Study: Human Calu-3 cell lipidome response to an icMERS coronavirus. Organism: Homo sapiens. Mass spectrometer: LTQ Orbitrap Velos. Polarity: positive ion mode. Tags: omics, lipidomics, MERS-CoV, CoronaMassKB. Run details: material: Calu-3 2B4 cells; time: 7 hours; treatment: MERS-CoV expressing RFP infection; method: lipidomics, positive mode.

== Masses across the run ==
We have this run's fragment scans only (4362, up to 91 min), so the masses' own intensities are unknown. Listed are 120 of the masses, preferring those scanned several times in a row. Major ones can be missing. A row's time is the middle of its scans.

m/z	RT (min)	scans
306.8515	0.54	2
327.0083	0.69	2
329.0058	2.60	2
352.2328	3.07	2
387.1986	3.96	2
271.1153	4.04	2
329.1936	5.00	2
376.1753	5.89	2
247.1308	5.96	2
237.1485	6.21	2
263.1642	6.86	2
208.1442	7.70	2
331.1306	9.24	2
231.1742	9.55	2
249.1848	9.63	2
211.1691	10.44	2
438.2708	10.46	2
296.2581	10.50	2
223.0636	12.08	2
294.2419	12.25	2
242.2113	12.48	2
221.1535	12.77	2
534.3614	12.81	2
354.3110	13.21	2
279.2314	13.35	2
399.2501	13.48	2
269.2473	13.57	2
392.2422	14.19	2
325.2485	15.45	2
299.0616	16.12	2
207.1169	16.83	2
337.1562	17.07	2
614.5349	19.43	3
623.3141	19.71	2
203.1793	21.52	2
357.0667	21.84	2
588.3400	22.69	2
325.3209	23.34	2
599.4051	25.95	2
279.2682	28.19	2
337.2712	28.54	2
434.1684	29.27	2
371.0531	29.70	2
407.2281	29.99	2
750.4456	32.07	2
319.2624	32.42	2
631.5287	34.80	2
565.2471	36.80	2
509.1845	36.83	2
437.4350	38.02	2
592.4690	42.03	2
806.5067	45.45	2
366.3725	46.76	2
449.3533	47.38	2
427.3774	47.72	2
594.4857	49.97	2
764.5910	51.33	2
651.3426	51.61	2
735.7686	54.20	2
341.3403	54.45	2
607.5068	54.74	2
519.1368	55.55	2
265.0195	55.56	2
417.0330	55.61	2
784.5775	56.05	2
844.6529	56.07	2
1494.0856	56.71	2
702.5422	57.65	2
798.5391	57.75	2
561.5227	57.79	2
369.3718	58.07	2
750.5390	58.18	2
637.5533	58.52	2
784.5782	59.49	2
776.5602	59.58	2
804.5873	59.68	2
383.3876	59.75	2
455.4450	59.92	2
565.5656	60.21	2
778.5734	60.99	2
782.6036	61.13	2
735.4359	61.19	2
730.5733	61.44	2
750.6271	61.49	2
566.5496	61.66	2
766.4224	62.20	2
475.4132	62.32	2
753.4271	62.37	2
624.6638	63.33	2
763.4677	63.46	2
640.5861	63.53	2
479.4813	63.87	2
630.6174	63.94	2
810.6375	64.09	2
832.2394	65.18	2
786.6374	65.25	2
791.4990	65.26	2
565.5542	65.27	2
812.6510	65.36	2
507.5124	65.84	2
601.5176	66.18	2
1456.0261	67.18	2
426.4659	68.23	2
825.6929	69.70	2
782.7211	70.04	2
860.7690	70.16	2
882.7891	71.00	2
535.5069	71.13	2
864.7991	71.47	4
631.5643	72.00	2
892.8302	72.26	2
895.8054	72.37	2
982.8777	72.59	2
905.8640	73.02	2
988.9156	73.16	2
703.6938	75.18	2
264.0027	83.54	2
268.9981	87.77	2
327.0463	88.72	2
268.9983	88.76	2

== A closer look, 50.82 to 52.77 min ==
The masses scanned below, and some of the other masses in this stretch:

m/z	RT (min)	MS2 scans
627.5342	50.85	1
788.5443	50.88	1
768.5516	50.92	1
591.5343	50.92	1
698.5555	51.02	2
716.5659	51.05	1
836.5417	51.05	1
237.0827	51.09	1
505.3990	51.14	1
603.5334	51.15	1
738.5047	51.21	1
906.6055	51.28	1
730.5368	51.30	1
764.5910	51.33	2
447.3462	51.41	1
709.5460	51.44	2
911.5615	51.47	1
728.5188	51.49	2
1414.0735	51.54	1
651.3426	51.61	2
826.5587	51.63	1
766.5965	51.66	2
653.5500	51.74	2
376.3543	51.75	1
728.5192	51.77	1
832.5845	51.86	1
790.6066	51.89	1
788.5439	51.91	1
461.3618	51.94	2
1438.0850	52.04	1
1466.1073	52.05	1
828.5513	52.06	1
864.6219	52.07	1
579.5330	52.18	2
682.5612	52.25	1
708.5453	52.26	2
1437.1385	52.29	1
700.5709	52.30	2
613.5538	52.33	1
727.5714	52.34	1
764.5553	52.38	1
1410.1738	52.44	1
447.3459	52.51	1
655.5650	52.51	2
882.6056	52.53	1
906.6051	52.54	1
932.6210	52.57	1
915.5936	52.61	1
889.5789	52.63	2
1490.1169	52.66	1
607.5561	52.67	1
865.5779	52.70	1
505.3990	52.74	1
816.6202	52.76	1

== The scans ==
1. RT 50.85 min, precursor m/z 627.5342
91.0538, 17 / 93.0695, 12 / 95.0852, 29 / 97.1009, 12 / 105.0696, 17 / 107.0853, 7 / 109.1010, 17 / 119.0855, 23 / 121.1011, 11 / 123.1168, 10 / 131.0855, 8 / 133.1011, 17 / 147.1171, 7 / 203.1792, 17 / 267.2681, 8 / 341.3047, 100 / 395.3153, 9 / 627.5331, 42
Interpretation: Tentative composition C41H71O4+.
Assigned peaks: m/z 627.5331 C41H71O4+ precursor; m/z 395.3153 C24H43O4+; m/z 341.3047 C21H41O3+; m/z 267.2681 C18H35O+; m/z 203.1792 C15H23+; m/z 147.1171 C11H15+; m/z 133.1011 C10H13+; m/z 131.0855 C10H11+; m/z 123.1168 C9H15+; m/z 121.1011 C9H13+; m/z 119.0855 C9H11+; m/z 109.1010 C8H13+; m/z 107.0853 C8H11+; m/z 105.0696 C8H9+; m/z 97.1009 C7H13+; m/z 95.0852 C7H11+; m/z 93.0695 C7H9+; m/z 91.0538 C7H7+

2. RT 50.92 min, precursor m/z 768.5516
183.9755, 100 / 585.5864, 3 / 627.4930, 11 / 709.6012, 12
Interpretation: Tentative composition C43H79NO8P+. A better scan would help confirm this.

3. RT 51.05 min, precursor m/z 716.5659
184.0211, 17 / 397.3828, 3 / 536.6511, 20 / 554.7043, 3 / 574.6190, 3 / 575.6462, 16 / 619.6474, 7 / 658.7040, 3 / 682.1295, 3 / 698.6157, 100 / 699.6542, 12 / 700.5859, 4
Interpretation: Tentative composition C40H78NO9+. Another ion of the same compound would help confirm this. Some main peaks are unassigned, so the spectrum may be mixed.

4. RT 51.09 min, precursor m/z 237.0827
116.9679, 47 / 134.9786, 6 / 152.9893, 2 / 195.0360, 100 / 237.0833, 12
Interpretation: Reads as inorganic or metal-containing ion. Estimated probability 0.93.

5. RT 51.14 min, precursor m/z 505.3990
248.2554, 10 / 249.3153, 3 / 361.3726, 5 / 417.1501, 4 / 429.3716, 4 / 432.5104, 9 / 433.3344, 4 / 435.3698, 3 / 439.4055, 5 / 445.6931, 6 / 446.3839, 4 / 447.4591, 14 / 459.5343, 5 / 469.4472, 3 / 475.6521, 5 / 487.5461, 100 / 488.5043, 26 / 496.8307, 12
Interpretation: Ion formula C30H53N2O4+; adduct and structure open. A better scan would help confirm this. Some main peaks are unassigned, so the spectrum may be mixed.

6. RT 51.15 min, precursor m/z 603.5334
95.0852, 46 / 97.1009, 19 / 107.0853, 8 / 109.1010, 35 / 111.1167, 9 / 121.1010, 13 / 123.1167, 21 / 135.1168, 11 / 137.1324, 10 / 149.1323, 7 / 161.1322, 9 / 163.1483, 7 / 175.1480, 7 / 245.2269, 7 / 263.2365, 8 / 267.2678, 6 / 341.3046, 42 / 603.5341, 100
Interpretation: Likely formula C39H72O5 ([M+H-H2O]+, ion C39H71O4+). Estimated probability 0.90. Likely class: Glycerolipids.
Assigned peaks: m/z 603.5341 C39H71O4+ precursor; m/z 341.3046 C21H41O3+; m/z 267.2678 C18H35O+; m/z 263.2365 C18H31O+; m/z 245.2269 C18H29+; m/z 175.1480 C13H19+; m/z 163.1483 C12H19+; m/z 161.1322 C12H17+; m/z 149.1323 C11H17+; m/z 137.1324 C10H17+; m/z 135.1168 C10H15+; m/z 123.1167 C9H15+; m/z 121.1010 C9H13+; m/z 111.1167 C8H15+; m/z 109.1010 C8H13+; m/z 107.0853 C8H11+; m/z 97.1009 C7H13+; m/z 95.0852 C7H11+

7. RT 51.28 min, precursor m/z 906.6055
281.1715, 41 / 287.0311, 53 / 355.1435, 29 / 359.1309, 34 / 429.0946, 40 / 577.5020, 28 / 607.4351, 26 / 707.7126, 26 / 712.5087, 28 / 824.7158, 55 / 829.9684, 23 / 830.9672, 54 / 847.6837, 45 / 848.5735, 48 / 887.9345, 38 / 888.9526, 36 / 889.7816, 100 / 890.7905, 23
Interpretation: Tentative composition C47H89NO13P+. A better scan would help confirm this. Some main peaks are unassigned, so the spectrum may be mixed.

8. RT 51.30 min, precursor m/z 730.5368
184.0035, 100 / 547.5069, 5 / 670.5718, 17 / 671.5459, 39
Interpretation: Likely formula C40H76NO8P ([M+H]+, ion C40H77NO8P+). Estimated probability 0.82.
Assigned peaks: m/z 547.5069 C36H67O3+ loss of C4H10NO5P

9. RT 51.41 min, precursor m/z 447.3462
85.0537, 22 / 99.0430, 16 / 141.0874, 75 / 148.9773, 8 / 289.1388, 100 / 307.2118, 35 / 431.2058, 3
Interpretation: Tentative composition C28H47O4+. Some main peaks are unassigned, so the spectrum may be mixed.

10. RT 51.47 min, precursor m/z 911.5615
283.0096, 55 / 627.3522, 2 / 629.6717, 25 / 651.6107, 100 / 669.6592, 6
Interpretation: Tentative composition C47H85NaO13P+. A better scan would help confirm this.

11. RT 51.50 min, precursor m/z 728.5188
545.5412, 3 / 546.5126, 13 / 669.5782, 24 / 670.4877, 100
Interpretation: Tentative composition C38H76NNaO8P+. Estimated probability 0.59. Likely class: Glycerophospholipids.

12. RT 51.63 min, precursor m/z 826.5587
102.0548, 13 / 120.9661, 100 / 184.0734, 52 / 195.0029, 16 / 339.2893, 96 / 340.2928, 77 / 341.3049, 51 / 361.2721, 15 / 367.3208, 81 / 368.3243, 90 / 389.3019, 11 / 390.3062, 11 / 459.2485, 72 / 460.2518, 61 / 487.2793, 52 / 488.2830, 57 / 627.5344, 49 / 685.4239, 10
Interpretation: Ion formula C45H81NO10P+; adduct and structure open. A better scan would help confirm this.

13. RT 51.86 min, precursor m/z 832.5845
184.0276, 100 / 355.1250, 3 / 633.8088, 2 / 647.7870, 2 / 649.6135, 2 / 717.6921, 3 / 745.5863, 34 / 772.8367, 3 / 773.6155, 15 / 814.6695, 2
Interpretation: Tentative composition C48H83NO8P+. A better scan would help confirm this. Estimated probability 0.70.
Assigned peaks: m/z 745.5863 C46H82O5P+ loss of C2HNO3; m/z 184.0276 C8H9O3P+•

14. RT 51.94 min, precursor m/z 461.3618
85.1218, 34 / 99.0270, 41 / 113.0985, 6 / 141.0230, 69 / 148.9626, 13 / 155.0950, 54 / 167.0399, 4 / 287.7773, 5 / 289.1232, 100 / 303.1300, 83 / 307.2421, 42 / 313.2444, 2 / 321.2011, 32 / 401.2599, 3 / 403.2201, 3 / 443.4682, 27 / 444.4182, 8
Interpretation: Tentative composition C29H49O4+. A better scan would help confirm this. Some main peaks are unassigned, so the spectrum may be mixed.

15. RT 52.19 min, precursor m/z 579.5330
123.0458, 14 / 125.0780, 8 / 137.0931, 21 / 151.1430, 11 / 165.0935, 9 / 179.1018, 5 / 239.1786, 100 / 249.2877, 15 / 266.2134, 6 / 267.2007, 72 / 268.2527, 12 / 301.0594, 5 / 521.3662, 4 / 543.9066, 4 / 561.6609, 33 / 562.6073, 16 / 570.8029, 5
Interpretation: Ion formula C37H71O4+; adduct and structure open. A better scan would help confirm this.

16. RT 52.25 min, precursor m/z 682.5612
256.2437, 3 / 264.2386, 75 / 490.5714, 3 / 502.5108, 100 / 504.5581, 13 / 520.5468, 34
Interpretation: Likely the lipid HexCer 34:1;O2 (C40H77NO8, [M+H-H2O]+). A better scan would help confirm this. Estimated probability 0.78.
Assigned peaks: m/z 520.5468 C35H70NO+ loss of C5H6O6

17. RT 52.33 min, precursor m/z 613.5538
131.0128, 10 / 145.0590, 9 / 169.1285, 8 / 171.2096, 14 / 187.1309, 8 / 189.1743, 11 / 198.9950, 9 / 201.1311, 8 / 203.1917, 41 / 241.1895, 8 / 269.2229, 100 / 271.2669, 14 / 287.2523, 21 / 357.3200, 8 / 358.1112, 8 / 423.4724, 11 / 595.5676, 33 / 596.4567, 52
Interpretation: Tentative composition C41H73O3+. Some main peaks are unassigned, so the spectrum may be mixed.

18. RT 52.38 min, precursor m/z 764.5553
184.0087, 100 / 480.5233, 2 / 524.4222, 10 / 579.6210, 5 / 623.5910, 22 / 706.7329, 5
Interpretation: Tentative composition C44H79NO7P+.

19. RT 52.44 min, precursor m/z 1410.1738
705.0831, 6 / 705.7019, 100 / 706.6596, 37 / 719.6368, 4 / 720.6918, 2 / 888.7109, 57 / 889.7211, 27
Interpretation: Tentative composition C78H163N4O12P2+. Another ion of the same compound would help confirm this. Some main peaks are unassigned, so the spectrum may be mixed.

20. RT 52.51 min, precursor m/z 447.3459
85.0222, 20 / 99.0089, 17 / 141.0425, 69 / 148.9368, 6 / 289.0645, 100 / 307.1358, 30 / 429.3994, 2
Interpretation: Tentative composition C28H47O4+. A better scan would help confirm this. Some main peaks are unassigned, so the spectrum may be mixed.

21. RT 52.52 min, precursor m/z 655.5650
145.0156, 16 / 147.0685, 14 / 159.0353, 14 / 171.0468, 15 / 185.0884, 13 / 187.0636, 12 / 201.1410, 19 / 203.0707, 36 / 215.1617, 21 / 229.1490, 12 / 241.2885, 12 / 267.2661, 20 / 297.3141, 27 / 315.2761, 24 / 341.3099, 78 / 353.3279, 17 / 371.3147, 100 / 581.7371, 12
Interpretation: Tentative composition C43H75O4+. A better scan would help confirm this.

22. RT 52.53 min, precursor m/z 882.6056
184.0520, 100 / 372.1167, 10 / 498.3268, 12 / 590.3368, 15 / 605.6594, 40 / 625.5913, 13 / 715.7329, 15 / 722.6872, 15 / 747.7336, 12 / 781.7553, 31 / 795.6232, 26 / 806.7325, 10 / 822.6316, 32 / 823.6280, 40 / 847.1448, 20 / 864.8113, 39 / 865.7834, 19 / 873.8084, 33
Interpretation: Tentative composition C45H89NO13P+. Another ion of the same compound would help confirm this.

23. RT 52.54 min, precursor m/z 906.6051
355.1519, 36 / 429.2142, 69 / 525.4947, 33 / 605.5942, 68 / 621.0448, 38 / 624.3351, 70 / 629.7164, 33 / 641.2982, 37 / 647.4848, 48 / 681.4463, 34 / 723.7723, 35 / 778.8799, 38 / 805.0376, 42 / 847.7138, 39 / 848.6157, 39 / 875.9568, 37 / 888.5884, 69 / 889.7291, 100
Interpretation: Tentative composition C47H89NO13P+. A better scan would help confirm this.

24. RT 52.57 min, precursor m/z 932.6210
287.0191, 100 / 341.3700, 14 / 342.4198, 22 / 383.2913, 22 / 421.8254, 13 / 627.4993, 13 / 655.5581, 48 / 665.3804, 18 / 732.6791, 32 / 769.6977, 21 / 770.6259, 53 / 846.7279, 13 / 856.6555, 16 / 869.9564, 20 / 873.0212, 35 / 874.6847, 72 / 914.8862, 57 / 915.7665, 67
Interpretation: Tentative composition C49H91NO13P+.

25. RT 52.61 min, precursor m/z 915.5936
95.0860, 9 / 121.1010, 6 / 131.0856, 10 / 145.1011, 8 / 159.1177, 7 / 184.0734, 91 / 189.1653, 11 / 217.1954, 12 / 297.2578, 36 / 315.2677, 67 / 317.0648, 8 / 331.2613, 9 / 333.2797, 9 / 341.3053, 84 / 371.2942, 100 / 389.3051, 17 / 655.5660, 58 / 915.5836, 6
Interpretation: Small ions: 145.1011 C11H13+, 131.0856 C10H11+, 121.1010 C9H13+, 95.0860 C7H11+. Formula: undetermined. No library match.

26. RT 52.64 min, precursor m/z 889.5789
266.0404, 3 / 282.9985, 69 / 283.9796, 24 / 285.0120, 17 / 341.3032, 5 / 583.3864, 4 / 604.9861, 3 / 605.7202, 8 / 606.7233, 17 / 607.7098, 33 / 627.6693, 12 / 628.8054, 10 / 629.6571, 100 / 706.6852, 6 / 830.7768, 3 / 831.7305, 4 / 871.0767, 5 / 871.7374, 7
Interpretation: Tentative composition C47H86O13P+. Another ion of the same compound would help confirm this.

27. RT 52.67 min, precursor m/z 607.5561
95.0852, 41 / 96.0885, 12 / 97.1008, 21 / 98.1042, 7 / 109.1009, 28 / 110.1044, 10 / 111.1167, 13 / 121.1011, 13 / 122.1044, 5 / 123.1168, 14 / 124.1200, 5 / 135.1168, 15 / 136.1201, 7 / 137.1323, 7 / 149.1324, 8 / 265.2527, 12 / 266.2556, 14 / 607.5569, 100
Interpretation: Tentative composition C39H73O4+.

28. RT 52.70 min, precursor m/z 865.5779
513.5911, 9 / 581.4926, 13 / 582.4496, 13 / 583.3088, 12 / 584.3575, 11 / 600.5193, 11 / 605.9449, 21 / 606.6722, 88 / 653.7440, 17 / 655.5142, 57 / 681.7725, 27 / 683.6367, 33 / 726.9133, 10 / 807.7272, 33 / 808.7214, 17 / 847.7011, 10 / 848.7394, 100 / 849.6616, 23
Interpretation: Tentative composition C45H86O13P+. Another ion of the same compound would help confirm this. Some main peaks are unassigned, so the spectrum may be mixed.

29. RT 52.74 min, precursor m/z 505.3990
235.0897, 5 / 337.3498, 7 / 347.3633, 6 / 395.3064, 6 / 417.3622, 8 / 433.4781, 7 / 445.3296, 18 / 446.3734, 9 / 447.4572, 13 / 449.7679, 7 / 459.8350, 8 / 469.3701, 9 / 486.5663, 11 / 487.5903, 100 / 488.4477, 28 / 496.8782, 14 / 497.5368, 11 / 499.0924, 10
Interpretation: Tentative composition C30H53N2O4+. A better scan would help confirm this.

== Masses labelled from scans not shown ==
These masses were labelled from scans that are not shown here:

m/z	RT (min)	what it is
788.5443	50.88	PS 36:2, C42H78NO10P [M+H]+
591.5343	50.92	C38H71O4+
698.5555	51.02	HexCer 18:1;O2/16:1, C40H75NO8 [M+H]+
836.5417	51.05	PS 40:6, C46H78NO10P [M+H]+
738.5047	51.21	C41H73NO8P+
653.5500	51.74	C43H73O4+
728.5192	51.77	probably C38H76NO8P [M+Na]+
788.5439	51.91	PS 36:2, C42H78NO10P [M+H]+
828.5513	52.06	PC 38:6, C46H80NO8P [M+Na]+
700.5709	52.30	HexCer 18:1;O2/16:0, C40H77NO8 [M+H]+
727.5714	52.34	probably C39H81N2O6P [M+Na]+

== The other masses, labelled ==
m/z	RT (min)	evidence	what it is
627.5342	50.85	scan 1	tentatively C41H71O4+
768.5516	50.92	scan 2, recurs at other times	tentatively C43H79NO8P+ (perhaps background, or a peak's tail)
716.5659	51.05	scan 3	tentatively C40H78NO9+ (the spectrum may be mixed)
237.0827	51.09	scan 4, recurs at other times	probably an inorganic or metal-containing ion (perhaps background, or a peak's tail)
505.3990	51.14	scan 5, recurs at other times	probably C30H53N2O4+ (the spectrum may be mixed) (perhaps background, or a peak's tail)
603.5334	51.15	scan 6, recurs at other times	probably C39H72O5 [M+H-H2O]+ (perhaps background, or a peak's tail)
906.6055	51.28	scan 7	tentatively C47H89NO13P+ (the spectrum may be mixed)
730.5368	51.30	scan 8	probably C40H76NO8P [M+H]+
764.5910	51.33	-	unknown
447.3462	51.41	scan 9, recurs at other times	tentatively C28H47O4+ (the spectrum may be mixed) (perhaps background, or a peak's tail)
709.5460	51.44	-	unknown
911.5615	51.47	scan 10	tentatively C47H85NaO13P+
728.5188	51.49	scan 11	tentatively C38H76NNaO8P+
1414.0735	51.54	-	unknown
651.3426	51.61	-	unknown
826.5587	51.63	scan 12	probably C45H81NO10P+
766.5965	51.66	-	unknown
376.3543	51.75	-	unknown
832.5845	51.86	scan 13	tentatively C48H83NO8P+
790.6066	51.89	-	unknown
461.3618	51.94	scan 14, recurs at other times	tentatively C29H49O4+ (the spectrum may be mixed) (perhaps background, or a peak's tail)
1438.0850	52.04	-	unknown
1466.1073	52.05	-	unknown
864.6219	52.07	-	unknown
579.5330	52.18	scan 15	probably C37H71O4+
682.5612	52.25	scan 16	likely HexCer 34:1;O2, C40H77NO8 [M+H-H2O]+
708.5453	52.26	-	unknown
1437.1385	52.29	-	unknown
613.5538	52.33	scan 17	tentatively C41H73O3+ (the spectrum may be mixed)
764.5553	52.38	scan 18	tentatively C44H79NO7P+
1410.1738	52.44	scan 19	tentatively C78H163N4O12P2+ (the spectrum may be mixed)
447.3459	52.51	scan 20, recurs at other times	tentatively C28H47O4+ (the spectrum may be mixed) (perhaps background, or a peak's tail)
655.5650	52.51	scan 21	tentatively C43H75O4+
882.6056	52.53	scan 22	tentatively C45H89NO13P+
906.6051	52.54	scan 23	tentatively C47H89NO13P+
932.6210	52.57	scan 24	tentatively C49H91NO13P+
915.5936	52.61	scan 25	unknown
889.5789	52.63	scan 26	tentatively C47H86O13P+
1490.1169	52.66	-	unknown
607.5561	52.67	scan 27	perhaps an isotope peak of C39H73O4+
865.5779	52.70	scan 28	tentatively C45H86O13P+ (the spectrum may be mixed)
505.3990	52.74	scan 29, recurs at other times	tentatively C30H53N2O4+ (perhaps background, or a peak's tail)
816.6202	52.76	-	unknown